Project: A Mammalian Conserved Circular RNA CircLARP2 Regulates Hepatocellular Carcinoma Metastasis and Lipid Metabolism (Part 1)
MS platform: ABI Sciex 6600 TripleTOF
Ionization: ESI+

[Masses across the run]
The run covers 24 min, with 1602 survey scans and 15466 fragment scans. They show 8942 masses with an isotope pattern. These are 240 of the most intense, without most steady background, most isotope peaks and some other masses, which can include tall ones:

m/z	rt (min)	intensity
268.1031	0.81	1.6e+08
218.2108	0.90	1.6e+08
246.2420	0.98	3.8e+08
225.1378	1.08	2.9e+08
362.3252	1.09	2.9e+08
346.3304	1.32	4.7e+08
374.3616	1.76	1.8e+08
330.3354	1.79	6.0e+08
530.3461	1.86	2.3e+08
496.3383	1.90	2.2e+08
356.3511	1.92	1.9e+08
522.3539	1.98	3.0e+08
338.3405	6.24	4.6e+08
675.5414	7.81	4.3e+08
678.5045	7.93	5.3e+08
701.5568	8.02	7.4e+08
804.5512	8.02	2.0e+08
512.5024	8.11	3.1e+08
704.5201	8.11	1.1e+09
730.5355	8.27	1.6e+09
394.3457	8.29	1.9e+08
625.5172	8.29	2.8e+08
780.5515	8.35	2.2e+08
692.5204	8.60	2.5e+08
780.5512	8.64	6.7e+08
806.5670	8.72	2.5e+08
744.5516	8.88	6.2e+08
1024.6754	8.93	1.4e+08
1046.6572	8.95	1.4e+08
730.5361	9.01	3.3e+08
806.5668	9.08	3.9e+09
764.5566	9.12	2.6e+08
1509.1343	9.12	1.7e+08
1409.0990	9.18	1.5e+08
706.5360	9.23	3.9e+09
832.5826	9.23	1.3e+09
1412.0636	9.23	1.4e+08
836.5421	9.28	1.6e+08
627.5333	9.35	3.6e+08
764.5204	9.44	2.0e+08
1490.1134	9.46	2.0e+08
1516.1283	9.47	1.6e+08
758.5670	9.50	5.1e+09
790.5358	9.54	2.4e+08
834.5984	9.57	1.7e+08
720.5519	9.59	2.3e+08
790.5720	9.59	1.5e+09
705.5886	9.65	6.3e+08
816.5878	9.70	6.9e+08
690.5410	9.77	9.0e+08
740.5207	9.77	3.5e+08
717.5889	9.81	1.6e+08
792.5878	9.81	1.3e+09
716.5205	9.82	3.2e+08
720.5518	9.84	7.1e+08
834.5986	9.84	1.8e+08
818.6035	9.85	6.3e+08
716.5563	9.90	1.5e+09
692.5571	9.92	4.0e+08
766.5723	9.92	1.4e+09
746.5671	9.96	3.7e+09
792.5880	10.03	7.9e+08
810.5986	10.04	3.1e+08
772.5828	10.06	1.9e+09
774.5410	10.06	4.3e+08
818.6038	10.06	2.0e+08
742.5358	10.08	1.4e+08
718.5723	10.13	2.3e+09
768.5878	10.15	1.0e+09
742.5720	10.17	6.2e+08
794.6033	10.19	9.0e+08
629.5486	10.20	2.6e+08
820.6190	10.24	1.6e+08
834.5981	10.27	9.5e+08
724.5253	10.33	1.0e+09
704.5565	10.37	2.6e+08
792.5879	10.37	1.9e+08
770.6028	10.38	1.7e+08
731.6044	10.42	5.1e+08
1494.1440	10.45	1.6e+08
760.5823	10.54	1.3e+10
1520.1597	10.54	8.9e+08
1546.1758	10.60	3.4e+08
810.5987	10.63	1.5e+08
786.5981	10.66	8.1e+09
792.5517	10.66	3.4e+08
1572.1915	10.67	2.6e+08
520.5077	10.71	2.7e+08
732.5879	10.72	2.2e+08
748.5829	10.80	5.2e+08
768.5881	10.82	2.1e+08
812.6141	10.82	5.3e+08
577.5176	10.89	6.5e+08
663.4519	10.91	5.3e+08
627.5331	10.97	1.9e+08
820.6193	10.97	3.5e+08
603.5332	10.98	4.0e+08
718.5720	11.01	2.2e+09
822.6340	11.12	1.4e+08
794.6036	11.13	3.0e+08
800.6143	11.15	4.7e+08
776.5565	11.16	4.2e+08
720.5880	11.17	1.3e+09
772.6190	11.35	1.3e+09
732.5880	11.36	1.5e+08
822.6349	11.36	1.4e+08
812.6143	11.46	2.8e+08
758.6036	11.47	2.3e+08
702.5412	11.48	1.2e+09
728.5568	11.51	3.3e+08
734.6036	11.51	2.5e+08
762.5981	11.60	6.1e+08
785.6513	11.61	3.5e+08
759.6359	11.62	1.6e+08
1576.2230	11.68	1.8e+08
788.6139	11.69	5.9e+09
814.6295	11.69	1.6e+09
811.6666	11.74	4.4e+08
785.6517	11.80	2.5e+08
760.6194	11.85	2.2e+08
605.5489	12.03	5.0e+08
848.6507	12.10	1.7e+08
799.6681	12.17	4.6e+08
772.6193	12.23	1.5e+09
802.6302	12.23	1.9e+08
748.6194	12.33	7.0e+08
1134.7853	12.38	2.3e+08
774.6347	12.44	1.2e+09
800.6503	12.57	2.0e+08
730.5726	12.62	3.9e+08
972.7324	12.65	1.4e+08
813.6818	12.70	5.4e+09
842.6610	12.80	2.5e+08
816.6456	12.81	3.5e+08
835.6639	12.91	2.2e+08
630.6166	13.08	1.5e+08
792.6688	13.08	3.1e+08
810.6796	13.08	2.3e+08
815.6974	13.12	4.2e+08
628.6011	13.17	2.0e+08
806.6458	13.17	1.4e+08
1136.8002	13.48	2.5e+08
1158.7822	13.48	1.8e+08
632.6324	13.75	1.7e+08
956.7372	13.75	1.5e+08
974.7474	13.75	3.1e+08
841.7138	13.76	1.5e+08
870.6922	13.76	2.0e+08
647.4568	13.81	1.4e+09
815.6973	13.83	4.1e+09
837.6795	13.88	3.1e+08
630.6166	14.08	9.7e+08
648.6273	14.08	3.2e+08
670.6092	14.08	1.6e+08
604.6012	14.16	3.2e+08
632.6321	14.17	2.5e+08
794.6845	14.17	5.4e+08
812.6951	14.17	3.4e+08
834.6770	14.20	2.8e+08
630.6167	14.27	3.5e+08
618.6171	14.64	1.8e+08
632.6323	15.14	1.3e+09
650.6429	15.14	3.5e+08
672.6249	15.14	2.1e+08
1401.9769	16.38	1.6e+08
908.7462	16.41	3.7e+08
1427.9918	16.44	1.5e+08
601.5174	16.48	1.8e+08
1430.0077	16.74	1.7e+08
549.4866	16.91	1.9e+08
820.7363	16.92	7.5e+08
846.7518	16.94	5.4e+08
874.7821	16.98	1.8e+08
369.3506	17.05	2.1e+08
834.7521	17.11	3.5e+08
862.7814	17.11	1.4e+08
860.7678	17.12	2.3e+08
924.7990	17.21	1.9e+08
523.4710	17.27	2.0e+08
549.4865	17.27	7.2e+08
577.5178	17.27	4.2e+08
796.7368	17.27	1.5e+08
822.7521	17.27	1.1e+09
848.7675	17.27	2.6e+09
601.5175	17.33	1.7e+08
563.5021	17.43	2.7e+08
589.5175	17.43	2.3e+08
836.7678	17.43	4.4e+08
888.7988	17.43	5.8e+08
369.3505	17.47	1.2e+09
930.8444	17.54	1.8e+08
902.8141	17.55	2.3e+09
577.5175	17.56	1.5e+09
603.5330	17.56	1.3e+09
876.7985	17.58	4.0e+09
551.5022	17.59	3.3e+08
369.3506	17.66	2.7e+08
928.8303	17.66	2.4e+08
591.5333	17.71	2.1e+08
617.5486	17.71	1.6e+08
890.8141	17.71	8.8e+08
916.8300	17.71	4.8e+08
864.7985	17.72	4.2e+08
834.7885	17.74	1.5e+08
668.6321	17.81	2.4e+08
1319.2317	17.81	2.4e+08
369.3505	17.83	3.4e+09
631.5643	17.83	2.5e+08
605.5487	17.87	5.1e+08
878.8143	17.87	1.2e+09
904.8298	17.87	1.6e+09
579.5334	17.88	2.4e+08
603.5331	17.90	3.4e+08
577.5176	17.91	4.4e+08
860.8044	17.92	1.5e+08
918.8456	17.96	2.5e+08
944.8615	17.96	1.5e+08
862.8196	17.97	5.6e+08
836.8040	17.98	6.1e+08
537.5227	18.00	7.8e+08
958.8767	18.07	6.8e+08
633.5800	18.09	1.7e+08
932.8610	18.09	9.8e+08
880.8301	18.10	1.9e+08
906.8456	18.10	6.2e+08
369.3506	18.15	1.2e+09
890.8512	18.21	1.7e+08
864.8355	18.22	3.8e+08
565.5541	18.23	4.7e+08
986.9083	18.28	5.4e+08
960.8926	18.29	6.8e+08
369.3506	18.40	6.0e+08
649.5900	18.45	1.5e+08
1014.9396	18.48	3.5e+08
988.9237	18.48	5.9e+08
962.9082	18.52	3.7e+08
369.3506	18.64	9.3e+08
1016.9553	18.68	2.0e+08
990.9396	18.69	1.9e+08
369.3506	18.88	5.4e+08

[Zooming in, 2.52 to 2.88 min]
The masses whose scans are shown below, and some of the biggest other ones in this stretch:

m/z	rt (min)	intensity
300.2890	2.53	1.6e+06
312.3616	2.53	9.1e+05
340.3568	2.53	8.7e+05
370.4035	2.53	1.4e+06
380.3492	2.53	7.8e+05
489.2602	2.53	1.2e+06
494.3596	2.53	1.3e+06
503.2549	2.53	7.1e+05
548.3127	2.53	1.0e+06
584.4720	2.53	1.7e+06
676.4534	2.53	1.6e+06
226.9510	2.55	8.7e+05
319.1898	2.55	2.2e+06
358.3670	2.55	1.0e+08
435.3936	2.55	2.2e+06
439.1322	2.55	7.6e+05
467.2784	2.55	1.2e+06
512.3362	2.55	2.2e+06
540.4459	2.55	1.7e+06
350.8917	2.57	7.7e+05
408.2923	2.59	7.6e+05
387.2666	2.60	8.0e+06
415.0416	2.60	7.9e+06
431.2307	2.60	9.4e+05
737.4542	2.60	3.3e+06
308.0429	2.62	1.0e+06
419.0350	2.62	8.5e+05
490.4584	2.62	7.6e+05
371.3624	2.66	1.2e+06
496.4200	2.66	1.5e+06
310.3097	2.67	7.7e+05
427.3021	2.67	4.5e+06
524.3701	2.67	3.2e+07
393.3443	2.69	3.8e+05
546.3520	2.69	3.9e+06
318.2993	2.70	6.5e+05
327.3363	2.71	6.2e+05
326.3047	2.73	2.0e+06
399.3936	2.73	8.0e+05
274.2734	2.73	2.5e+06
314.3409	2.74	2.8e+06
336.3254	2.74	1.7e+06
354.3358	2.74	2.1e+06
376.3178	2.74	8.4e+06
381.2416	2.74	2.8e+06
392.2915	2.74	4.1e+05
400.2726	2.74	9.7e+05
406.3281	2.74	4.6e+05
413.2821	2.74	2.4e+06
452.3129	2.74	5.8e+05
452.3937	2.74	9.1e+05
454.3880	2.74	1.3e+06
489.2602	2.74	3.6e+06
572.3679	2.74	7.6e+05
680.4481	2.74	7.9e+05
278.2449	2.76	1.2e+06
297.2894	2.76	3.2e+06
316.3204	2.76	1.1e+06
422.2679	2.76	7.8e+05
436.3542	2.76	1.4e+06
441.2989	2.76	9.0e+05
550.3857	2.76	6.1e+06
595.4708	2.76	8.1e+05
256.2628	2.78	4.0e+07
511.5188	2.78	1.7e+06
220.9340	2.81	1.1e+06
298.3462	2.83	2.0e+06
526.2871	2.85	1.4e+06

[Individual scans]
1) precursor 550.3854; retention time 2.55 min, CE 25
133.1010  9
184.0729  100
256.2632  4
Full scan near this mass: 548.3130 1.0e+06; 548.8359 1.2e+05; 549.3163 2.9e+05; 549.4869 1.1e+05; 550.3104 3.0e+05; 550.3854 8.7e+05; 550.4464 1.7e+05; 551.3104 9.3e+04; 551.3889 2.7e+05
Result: [M+H]+ of LPC 20:1, C28H56NO7P. (p = 0.96).
Assigned peaks:
  184.0729: C5H15NO4P+
  133.1010: C10H13+

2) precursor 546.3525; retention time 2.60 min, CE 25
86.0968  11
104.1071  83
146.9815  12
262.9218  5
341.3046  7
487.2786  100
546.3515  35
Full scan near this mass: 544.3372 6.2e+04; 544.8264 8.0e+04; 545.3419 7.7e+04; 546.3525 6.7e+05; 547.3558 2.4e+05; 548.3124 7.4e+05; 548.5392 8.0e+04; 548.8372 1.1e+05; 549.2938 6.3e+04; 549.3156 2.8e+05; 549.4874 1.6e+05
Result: C26H54NO7P, seen as [M+Na]+: LPC 18:0.
Assigned peaks:
  546.3515: C26H54NNaO7P+ precursor
  487.2786: C23H45NaO7P+ (loss of C3H9N)
  341.3046: C21H41O3+
  146.9815: C2H5NaO4P+
  104.1071: C5H14NO+
  86.0968: C5H12N+

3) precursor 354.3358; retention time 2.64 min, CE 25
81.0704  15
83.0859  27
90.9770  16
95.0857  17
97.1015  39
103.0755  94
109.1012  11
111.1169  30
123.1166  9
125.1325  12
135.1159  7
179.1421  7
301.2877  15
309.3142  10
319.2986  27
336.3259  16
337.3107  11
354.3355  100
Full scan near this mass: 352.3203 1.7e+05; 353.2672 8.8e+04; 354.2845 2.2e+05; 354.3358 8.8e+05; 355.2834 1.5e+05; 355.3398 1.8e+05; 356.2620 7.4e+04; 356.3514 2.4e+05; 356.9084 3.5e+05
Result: The ion is C22H44NO2+. (p = 0.99).
Assigned peaks:
  354.3355: C22H44NO2+ precursor
  337.3107: C22H41O2+ (loss of NH3)
  336.3259: C22H42NO+ (loss of H2O)
  319.2986: C22H39O+ (loss of H2O + NH3)
  179.1421: C12H19O+
  135.1159: C10H15+
  125.1325: C9H17+
  123.1166: C9H15+
  111.1169: C8H15+
  109.1012: C8H13+
  103.0755: C5H11O2+
  97.1015: C7H13+
  95.0857: C7H11+
  83.0859: C6H11+
  81.0704: C6H9+

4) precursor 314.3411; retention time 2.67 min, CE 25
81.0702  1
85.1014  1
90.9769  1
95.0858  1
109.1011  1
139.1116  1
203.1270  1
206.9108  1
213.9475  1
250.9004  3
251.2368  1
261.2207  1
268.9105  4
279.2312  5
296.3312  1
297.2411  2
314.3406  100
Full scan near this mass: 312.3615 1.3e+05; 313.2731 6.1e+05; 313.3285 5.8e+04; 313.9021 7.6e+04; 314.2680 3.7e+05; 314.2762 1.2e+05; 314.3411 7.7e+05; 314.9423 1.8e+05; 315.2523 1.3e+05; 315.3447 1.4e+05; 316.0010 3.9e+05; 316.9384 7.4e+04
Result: Best ion formula, uncertain: C20H44NO+. This spectrum alone may not be enough to confirm it.

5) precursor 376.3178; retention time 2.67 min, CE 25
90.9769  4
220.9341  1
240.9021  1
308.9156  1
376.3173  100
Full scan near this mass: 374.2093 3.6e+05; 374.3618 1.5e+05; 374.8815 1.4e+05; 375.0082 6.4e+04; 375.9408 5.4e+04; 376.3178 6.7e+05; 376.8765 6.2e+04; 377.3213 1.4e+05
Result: Appears at about the same time as scan 3, and the two masses fit one molecule, C22H43NO2, as [M+H]+ there and [M+Na]+ here. That would make the ion C22H43NNaO2+.

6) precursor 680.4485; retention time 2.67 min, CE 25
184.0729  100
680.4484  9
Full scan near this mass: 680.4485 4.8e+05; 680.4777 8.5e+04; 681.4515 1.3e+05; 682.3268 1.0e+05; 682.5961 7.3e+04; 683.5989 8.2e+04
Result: The ion is C34H67NO10P+. (p = 0.99).
Assigned peaks:
  680.4484: C34H67NO10P+ precursor
  184.0729: C5H15NO4P+

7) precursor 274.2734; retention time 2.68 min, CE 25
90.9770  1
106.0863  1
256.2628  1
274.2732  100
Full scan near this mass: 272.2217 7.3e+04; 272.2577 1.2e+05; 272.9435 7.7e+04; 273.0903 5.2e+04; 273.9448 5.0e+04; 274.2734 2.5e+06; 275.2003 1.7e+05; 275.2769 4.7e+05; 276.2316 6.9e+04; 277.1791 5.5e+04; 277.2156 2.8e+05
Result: The ion is C16H36NO2+. (p = 1.00).
Assigned peaks:
  274.2732: C16H36NO2+ precursor
  256.2628: C16H34NO+ (loss of H2O)
  106.0863: C4H12NO2+

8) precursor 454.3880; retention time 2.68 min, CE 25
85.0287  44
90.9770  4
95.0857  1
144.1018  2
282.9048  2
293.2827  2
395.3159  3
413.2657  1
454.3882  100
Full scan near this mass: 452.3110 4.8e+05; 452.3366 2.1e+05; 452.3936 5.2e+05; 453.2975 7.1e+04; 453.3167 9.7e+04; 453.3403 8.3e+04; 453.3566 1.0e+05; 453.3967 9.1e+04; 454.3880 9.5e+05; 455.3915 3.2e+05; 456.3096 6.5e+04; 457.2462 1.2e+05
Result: [M+H]+ of CAR 20:1, C27H51NO4 (rule-based lipid annotation).
Assigned peaks:
  454.3882: C27H52NO4+ precursor
  395.3159: C24H43O4+ (loss of C3H9N)
  144.1018: C7H14NO2+
  85.0287: C4H5O2+

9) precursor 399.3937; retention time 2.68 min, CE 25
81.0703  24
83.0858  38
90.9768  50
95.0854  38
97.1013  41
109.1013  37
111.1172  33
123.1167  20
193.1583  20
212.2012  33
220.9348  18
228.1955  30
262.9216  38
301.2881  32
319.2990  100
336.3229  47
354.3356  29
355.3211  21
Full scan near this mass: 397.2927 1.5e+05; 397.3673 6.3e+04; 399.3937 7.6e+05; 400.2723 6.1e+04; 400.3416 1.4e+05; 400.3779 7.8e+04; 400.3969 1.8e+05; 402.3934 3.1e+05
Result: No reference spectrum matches. Formula: undetermined. By mass alone: 123.1167 C9H15+, 111.1172 C8H15+, 109.1013 C8H13+, 97.1013 C7H13+, 95.0854 C7H11+, 83.0858 C6H11+, 81.0703 C6H9+.

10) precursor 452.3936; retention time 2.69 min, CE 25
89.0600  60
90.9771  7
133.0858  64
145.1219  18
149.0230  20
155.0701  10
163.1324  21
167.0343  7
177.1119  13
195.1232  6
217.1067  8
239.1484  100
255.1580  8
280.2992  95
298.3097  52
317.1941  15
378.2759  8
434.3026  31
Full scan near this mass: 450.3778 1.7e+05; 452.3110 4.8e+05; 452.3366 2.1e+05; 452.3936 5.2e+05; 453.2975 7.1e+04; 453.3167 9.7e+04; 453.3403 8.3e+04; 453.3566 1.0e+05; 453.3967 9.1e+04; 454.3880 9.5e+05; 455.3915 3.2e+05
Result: Best ion formula, uncertain: C24H54NO6+. (p = 0.68) The spectrum may be mixed.
Candidates for C24H50O6 [M+NH4]+, with the chance of each:
  CCCCCCCCCCCCCCOCCOCCOCCOCCOCCO (39%)
  CCCCCCCCCCCCC(C)OCCOCCOCCOCCOCCO (in silico) (4%)
  other (57%)
Assigned peaks:
  239.1484: C10H23O6+
  195.1232: C8H19O5+
  163.1324: C8H19O3+
  155.0701: C8H11O3+
  145.1219: C8H17O2+

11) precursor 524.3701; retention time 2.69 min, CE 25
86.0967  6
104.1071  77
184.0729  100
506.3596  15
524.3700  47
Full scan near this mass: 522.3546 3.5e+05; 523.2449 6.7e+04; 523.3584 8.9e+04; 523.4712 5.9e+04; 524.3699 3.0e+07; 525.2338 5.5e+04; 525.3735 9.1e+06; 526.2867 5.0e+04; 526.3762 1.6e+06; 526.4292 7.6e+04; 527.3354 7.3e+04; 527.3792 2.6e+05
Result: Elutes with scan 2, and the two masses fit one molecule, C26H54NO7P, as [M+Na]+ there and [M+H]+ here. Level 3: LPC 18:0 | C26H54NO7P | [M+H]+. Branching and the place of the chain on the backbone are not determined.
Assigned peaks:
  524.3700: C26H55NO7P+ precursor
  506.3596: C26H53NO6P+ (loss of H2O)
  184.0729: C5H15NO4P+
  104.1071: C5H14NO+
  86.0967: C5H12N+

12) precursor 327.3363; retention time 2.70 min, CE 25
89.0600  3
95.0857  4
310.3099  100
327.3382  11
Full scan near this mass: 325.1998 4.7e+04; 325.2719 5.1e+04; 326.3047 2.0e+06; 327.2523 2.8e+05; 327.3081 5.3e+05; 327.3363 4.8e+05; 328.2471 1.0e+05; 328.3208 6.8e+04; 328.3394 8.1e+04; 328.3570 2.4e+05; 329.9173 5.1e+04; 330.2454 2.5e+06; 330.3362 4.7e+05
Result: [M+H]+ of C20H42N2O; a weak lead is N-(2-aminoethyl)octadecanamide, CCCCCCCCCCCCCCCCCC(=O)NCCN or something close to it. (p = 0.66) The spectrum may be mixed.
Assigned peaks:
  327.3382: C20H43N2O+ precursor
  310.3099: C20H40NO+ (loss of NH3)
  95.0857: C7H11+

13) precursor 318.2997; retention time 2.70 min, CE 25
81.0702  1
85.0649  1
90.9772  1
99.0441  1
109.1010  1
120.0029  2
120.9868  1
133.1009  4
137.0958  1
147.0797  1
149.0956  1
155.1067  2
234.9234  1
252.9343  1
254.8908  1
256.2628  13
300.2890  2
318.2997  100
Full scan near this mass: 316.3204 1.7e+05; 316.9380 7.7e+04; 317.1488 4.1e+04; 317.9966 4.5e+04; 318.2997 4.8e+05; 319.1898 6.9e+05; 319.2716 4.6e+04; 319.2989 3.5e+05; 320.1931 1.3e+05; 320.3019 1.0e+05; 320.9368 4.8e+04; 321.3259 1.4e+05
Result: Likely formula C18H39NO3 ([M+H]+, ion C18H40NO3+). (p = 0.80).
Assigned peaks:
  318.2997: C18H40NO3+ precursor
  300.2890: C18H38NO2+ (loss of H2O)
  256.2628: C16H34NO+ (loss of C2H6O2)
  155.1067: C9H15O2+
  137.0958: C9H13O+
  133.1009: C10H13+
  109.1010: C8H13+
  99.0441: C5H7O2+
  85.0649: C5H9O+
  81.0702: C6H9+

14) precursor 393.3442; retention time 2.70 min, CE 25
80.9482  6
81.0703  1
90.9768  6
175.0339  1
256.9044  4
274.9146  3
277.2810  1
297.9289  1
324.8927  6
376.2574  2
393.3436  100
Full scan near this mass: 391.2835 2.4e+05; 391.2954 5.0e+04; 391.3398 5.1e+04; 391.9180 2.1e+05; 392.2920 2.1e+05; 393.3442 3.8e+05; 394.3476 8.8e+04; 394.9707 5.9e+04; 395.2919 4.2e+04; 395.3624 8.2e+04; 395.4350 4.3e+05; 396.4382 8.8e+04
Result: The ion is C22H46N2NaO2+. Another ion of the same compound would help confirm this.

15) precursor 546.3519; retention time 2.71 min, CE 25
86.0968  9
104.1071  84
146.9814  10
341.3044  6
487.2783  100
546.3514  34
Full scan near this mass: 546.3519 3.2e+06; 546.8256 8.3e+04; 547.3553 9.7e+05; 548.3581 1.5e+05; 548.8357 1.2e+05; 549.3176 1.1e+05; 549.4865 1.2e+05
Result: LPC 18:0, C26H54NO7P, [M+Na]+ (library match). Branching and the place of the chain on the backbone are not determined.
Assigned peaks:
  546.3514: C26H54NNaO7P+ precursor
  487.2783: C23H45NaO7P+ (loss of C3H9N)
  341.3044: C21H41O3+
  146.9814: C2H5NaO4P+
  104.1071: C5H14NO+
  86.0968: C5H12N+

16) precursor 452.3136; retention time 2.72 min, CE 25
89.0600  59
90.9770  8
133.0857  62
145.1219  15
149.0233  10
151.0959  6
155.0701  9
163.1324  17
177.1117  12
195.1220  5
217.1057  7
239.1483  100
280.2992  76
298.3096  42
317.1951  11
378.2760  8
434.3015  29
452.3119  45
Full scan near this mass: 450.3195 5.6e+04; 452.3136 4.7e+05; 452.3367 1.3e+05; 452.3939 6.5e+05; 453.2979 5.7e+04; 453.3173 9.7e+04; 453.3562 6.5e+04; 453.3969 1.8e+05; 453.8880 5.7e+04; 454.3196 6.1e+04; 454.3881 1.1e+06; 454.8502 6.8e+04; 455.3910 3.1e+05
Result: Best ion formula, uncertain: C22H47NO6P+. (p = 0.66) The spectrum may be mixed.
Assigned peaks:
  452.3119: C22H47NO6P+ precursor
  378.2760: C19H41NO4P+ (loss of C3H6O2)
  298.3096: C19H40NO+
  280.2992: C19H38N+
  163.1324: C8H19O3+
  155.0701: C8H11O3+
  149.0233: C8H5O3+
  145.1219: C8H17O2+

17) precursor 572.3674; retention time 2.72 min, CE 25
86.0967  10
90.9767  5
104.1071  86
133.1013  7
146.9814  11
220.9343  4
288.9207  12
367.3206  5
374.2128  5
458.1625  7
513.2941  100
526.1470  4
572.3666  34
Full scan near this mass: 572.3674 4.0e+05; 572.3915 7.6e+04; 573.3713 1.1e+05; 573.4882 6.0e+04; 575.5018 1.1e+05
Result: Appears at about the same time as scan 1, and the two masses fit one molecule, C28H56NO7P, as [M+H]+ there and [M+Na]+ here. The ion is then C28H56NNaO7P+.
Assigned peaks:
  572.3666: C28H56NNaO7P+ precursor
  513.2941: C25H47NaO7P+ (loss of C3H9N)
  367.3206: C23H43O3+
  146.9814: C2H5NaO4P+
  133.1013: C10H13+
  104.1071: C5H14NO+
  86.0967: C5H12N+

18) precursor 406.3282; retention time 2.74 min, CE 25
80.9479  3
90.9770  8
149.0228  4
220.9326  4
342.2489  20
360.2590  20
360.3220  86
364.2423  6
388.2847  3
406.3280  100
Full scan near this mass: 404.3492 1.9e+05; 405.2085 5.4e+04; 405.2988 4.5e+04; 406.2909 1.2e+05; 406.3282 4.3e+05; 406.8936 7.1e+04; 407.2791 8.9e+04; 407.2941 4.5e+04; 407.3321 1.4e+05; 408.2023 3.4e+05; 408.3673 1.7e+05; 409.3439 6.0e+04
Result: Best ion formula, uncertain: C23H45NNaO3+. Another ion of the same compound would help confirm this.

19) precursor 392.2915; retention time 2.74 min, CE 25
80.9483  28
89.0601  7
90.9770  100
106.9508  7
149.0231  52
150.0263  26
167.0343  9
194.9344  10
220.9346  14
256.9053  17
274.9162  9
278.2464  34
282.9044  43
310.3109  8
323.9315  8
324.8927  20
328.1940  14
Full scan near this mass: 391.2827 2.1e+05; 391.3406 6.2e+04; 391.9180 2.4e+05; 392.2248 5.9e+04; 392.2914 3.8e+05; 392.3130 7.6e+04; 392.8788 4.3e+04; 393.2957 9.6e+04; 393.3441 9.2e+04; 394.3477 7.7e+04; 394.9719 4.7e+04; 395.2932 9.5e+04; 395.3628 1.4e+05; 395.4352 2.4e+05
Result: Appears at about the same time as scan 3, and together they fit one molecule, C22H43NO2, as [M+H]+ there and [M+K]+ here. So this ion is probably C22H43KNO2+.

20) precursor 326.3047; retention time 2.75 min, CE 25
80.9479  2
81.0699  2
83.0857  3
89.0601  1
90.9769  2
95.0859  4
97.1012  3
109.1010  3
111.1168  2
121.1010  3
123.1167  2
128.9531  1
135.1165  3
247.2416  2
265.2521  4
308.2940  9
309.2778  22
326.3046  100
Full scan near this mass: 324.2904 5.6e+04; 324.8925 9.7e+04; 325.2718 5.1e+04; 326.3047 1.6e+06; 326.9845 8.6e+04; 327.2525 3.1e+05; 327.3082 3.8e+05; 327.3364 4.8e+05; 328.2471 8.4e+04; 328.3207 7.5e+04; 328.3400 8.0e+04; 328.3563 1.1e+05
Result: The ion is C20H40NO2+. (p = 1.00).
Assigned peaks:
  326.3046: C20H40NO2+ precursor
  308.2940: C20H38NO+ (loss of H2O)
  265.2521: C18H33O+ (loss of C2H7NO)
  247.2416: C18H31+
  135.1165: C10H15+
  123.1167: C9H15+
  121.1010: C9H13+
  111.1168: C8H15+
  109.1010: C8H13+
  97.1012: C7H13+
  95.0859: C7H11+
  83.0857: C6H11+
  81.0699: C6H9+

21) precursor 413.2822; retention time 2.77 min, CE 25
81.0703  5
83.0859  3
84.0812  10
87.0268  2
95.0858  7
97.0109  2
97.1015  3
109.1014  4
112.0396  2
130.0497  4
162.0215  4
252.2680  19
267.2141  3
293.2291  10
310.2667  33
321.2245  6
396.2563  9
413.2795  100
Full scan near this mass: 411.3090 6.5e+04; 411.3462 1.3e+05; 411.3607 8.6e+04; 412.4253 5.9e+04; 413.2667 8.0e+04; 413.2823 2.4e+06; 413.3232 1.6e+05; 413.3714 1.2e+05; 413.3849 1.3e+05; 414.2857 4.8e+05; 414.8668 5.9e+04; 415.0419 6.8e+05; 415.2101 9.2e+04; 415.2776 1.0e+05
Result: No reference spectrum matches. Formula: undetermined. Neutral losses: NH3 to 396.2563. By mass alone: 130.0497 C5H8NO3+, 112.0396 C5H6NO2+, 109.1014 C8H13+, 97.1015 C7H13+, 95.0858 C7H11+, 84.0812 C5H10N+, 83.0859 C6H11+, 81.0703 C6H9+.

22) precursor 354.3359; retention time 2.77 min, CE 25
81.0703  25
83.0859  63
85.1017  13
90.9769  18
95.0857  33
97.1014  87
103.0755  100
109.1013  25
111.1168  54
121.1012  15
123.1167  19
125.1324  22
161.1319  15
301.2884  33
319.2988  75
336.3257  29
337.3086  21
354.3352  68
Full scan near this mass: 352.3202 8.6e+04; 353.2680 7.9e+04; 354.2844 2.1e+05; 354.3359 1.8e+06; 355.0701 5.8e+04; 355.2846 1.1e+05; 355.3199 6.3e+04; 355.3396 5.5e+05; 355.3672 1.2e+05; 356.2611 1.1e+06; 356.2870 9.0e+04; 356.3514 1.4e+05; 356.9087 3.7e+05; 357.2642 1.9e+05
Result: The ion is C22H44NO2+. (p = 0.96).
Assigned peaks:
  354.3352: C22H44NO2+ precursor
  336.3257: C22H42NO+ (loss of H2O)
  319.2988: C22H39O+ (loss of H2O + NH3)
  301.2884: C22H37+ (loss of 2 H2O + NH3)
  161.1319: C12H17+
  125.1324: C9H17+
  123.1167: C9H15+
  121.1012: C9H13+
  111.1168: C8H15+
  109.1013: C8H13+
  103.0755: C5H11O2+
  97.1014: C7H13+
  95.0857: C7H11+
  85.1017: C6H13+
  83.0859: C6H11+
  81.0703: C6H9+

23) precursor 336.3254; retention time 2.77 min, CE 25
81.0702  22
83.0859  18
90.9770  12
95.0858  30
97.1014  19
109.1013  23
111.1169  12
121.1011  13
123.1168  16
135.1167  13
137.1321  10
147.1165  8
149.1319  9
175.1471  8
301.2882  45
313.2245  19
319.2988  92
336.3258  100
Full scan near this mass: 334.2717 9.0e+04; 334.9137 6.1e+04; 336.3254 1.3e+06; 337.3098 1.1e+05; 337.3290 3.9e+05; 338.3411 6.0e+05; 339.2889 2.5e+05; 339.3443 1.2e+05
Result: Appears at about the same time as scan 3, and the two masses fit one molecule, C22H43NO2, as [M+H]+ there and [M+H-H2O]+ here. So this ion is probably C22H42NO+.
Assigned peaks:
  336.3258: C22H42NO+ precursor
  319.2988: C22H39O+ (loss of NH3)
  301.2882: C22H37+ (loss of H2O + NH3)
  149.1319: C11H17+
  147.1165: C11H15+
  137.1321: C10H17+
  135.1167: C10H15+
  123.1168: C9H15+
  121.1011: C9H13+
  111.1169: C8H15+
  109.1013: C8H13+
  97.1014: C7H13+
  95.0858: C7H11+
  83.0859: C6H11+
  81.0702: C6H9+

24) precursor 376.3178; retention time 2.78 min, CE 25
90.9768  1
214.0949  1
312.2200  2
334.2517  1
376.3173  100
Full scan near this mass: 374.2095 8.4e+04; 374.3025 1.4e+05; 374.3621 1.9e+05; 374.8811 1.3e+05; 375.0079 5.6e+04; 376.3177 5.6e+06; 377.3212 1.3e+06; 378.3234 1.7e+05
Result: Comes out with scan 3, and the two masses fit one molecule, C22H43NO2, as [M+H]+ there and [M+Na]+ here. That would make the ion C22H43NNaO2+.

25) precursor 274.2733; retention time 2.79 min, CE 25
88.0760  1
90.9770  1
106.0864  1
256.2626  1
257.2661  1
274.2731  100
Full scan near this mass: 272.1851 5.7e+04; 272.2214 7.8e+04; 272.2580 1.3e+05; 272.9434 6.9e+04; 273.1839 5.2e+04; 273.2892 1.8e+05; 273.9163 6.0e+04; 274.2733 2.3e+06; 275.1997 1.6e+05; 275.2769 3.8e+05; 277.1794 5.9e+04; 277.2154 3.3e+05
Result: Likely formula C16H35NO2 ([M+H]+, ion C16H36NO2+).

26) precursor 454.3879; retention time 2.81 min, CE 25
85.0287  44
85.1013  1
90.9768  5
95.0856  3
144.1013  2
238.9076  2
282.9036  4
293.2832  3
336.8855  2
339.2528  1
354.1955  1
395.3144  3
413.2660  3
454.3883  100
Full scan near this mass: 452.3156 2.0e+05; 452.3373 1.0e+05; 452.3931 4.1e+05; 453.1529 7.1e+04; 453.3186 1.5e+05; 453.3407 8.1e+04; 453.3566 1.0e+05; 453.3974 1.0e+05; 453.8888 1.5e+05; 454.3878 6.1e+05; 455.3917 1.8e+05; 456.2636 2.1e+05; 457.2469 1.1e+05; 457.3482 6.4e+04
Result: Lipid: CAR 20:1 (C27H51NO4, [M+H]+). The chain is known only by its carbons and double bonds.
Assigned peaks:
  454.3883: C27H52NO4+ precursor
  293.2832: C20H37O+
  144.1013: C7H14NO2+
  95.0856: C7H11+
  85.0287: C4H5O2+

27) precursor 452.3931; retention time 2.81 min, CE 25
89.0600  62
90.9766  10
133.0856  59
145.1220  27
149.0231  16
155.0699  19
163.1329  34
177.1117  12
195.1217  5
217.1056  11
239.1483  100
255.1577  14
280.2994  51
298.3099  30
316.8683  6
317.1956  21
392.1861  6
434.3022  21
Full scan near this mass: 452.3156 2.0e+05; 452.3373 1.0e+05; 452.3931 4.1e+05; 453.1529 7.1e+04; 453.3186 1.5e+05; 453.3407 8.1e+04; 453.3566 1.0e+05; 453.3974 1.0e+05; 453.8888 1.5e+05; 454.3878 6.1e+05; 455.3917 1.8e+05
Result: Best ion formula, uncertain: C24H54NO6+. (p = 0.68).
Candidates for C24H50O6 [M+NH4]+, with the chance of each:
  CCCCCCCCCCCCCCOCCOCCOCCOCCOCCO (39%)
  CCCCCCCCCCCCC(C)OCCOCCOCCOCCOCCO (in silico) (4%)
  other (57%)
Assigned peaks:
  239.1483: C10H23O6+
  163.1329: C8H19O3+
  155.0699: C8H11O3+
  145.1220: C8H17O2+

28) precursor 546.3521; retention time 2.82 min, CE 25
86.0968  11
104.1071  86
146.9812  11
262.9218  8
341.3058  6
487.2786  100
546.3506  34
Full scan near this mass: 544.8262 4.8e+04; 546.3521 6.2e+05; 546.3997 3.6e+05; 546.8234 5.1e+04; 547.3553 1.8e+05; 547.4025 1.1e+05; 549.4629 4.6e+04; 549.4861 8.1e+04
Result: [M+Na]+ of LPC 18:0, C26H54NO7P; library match, given at the level the spectrum supports.
Assigned peaks:
  546.3506: C26H54NNaO7P+ precursor
  487.2786: C23H45NaO7P+ (loss of C3H9N)
  341.3058: C21H41O3+
  146.9812: C2H5NaO4P+
  104.1071: C5H14NO+
  86.0968: C5H12N+

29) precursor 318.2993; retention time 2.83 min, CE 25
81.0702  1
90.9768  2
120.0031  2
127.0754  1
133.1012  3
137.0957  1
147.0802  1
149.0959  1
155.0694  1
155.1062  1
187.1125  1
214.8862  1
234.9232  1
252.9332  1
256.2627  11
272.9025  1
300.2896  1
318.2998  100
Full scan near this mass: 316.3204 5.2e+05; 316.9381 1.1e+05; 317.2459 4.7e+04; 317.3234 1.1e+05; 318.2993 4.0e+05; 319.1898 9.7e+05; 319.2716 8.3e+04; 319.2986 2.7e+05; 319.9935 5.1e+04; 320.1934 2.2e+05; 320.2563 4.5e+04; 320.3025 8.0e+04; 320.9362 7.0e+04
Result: Likely formula C18H39NO3 ([M+H]+, ion C18H40NO3+). (p = 0.80).
Assigned peaks:
  318.2998: C18H40NO3+ precursor
  300.2896: C18H38NO2+ (loss of H2O)
  256.2627: C16H34NO+ (loss of C2H6O2)
  155.1062: C9H15O2+
  137.0957: C9H13O+
  133.1012: C10H13+
  127.0754: C7H11O2+
  81.0702: C6H9+

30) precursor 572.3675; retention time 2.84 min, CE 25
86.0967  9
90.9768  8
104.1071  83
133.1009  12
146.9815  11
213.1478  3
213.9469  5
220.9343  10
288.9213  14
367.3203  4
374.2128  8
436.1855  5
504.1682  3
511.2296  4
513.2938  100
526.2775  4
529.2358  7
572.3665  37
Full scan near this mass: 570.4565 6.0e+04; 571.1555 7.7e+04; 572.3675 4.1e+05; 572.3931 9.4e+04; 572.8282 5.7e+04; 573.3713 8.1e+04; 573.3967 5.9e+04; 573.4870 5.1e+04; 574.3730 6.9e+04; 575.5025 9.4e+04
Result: This mass peaks at the same time as that of scan 1, and the two masses fit one molecule, C28H56NO7P, as [M+H]+ there and [M+Na]+ here. So this ion is probably C28H56NNaO7P+.
Assigned peaks:
  572.3665: C28H56NNaO7P+ precursor
  513.2938: C25H47NaO7P+ (loss of C3H9N)
  146.9815: C2H5NaO4P+
  133.1009: C10H13+
  104.1071: C5H14NO+
  86.0967: C5H12N+

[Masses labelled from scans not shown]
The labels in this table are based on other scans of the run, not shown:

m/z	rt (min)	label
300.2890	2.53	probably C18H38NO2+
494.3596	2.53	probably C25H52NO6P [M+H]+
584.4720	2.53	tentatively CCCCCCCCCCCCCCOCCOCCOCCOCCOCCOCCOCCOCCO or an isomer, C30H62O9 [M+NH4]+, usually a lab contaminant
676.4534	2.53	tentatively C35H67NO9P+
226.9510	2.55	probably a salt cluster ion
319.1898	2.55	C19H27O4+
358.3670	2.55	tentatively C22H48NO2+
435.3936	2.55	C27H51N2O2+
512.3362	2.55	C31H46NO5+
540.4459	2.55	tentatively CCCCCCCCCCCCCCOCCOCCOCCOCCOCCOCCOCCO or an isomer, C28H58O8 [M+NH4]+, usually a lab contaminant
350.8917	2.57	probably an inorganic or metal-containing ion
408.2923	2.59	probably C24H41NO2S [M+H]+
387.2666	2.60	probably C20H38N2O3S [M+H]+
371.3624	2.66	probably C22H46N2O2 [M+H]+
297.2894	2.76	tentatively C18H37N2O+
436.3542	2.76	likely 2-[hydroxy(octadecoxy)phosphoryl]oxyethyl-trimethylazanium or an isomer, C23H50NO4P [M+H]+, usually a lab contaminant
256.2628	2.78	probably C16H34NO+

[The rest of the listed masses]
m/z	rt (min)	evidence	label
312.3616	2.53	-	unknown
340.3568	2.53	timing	probably [M+H-H2O]+ of the molecule that gives 358.3670 (tentatively C22H47NO2)
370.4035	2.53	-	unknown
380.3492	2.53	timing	probably [M+Na]+ of the molecule that gives 358.3670 (tentatively C22H47NO2)
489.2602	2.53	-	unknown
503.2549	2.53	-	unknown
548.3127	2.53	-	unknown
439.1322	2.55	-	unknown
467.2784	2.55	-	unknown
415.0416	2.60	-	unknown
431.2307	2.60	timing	probably [M+2Na-H]+ of the molecule that gives 387.2666 (C20H38N2O3S)
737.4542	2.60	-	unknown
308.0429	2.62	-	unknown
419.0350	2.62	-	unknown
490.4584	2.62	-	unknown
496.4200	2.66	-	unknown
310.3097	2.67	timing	probably [M+H-NH3]+ of the molecule that gives 327.3363 (tentatively N-(2-aminoethyl)octadecanamide or an isomer), usually a lab contaminant
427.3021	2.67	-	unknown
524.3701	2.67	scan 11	LPC 18:0, C26H54NO7P [M+H]+
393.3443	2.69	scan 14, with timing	probably [M+Na]+ of the molecule that gives 371.3624 (C22H46N2O2)
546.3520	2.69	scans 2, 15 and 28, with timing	probably [M+Na]+ of the molecule that gives 524.3701 (LPC 18:0)
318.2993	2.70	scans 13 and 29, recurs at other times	probably C18H39NO3 [M+H]+ (perhaps background, or a peak's tail)
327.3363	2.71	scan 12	tentatively N-(2-aminoethyl)octadecanamide or an isomer, C20H42N2O [M+H]+ (the spectrum may be mixed), usually a lab contaminant
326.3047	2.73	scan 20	C20H40NO2+
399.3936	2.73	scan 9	unknown
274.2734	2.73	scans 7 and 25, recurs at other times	probably C16H35NO2 [M+H]+ (perhaps background, or a peak's tail)
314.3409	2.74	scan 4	tentatively C20H44NO+
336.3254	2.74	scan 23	C22H42NO+
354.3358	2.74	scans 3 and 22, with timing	probably [M+H]+ of the molecule that gives 376.3178 (C22H43NO2)
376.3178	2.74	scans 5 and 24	probably C22H43NNaO2+, which with 354.3358 and 392.2915 fits [M+Na]+ of C22H43NO2
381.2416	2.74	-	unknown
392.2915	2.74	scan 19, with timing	probably [M+K]+ of the molecule that gives 376.3178 (C22H43NO2)
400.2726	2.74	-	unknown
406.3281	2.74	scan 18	tentatively C23H45NNaO3+
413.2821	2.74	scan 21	unknown
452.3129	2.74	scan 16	tentatively C22H47NO6P+ (the spectrum may be mixed)
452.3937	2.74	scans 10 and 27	tentatively C24H54NO6+ (the spectrum may be mixed)
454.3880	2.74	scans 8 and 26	CAR 20:1, C27H51NO4 [M+H]+
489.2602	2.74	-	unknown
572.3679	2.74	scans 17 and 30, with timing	probably [M+Na]+ of the molecule that gives 550.3857 (LPC 20:1)
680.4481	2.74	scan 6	C34H67NO10P+
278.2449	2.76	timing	probably [M+Na]+ of the molecule that gives 256.2628 (C16H33NO)
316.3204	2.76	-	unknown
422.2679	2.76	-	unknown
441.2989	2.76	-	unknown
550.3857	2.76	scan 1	LPC 20:1, C28H56NO7P [M+H]+
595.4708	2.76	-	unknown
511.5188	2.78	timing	probably [2M+H]+ of the molecule that gives 256.2628 (C16H33NO)
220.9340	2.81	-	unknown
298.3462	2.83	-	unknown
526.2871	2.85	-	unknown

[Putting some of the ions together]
- At 2.55 min, 3 masses probably come from one molecule, C22H47NO2: 358.3670 [M+H]+, 380.3492 [M+Na]+ and 340.3568 [M+H-H2O]+.
- At 2.60 min, 2 masses probably come from one molecule, C20H38N2O3S: 387.2666 [M+H]+ and 431.2307 [M+2Na-H]+.
- At 2.66 min, 2 masses probably come from one molecule, C22H46N2O2: 371.3624 [M+H]+ and 393.3443 [M+Na]+.
- At 2.67 min, 2 masses probably come from one molecule, LPC 18:0 (C26H54NO7P): 524.3701 [M+H]+ and 546.3520 [M+Na]+.
- At 2.71 min, 2 masses probably come from one molecule, tentatively N-(2-aminoethyl)octadecanamide or an isomer (C20H42N2O), usually a lab contaminant: 327.3363 [M+H]+ and 310.3097 [M+H-NH3]+.
- At 2.74 min, 3 masses probably come from one molecule, C22H43NO2: 376.3178 [M+Na]+, 354.3358 [M+H]+ and 392.2915 [M+K]+.
- At 2.76 min, 2 masses probably come from one molecule, LPC 20:1 (C28H56NO7P): 550.3857 [M+H]+ and 572.3679 [M+Na]+.
- At 2.78 min, 3 masses probably come from one molecule, C16H33NO: 256.2628 [M+H]+, 278.2449 [M+Na]+ and 511.5188 [2M+H]+.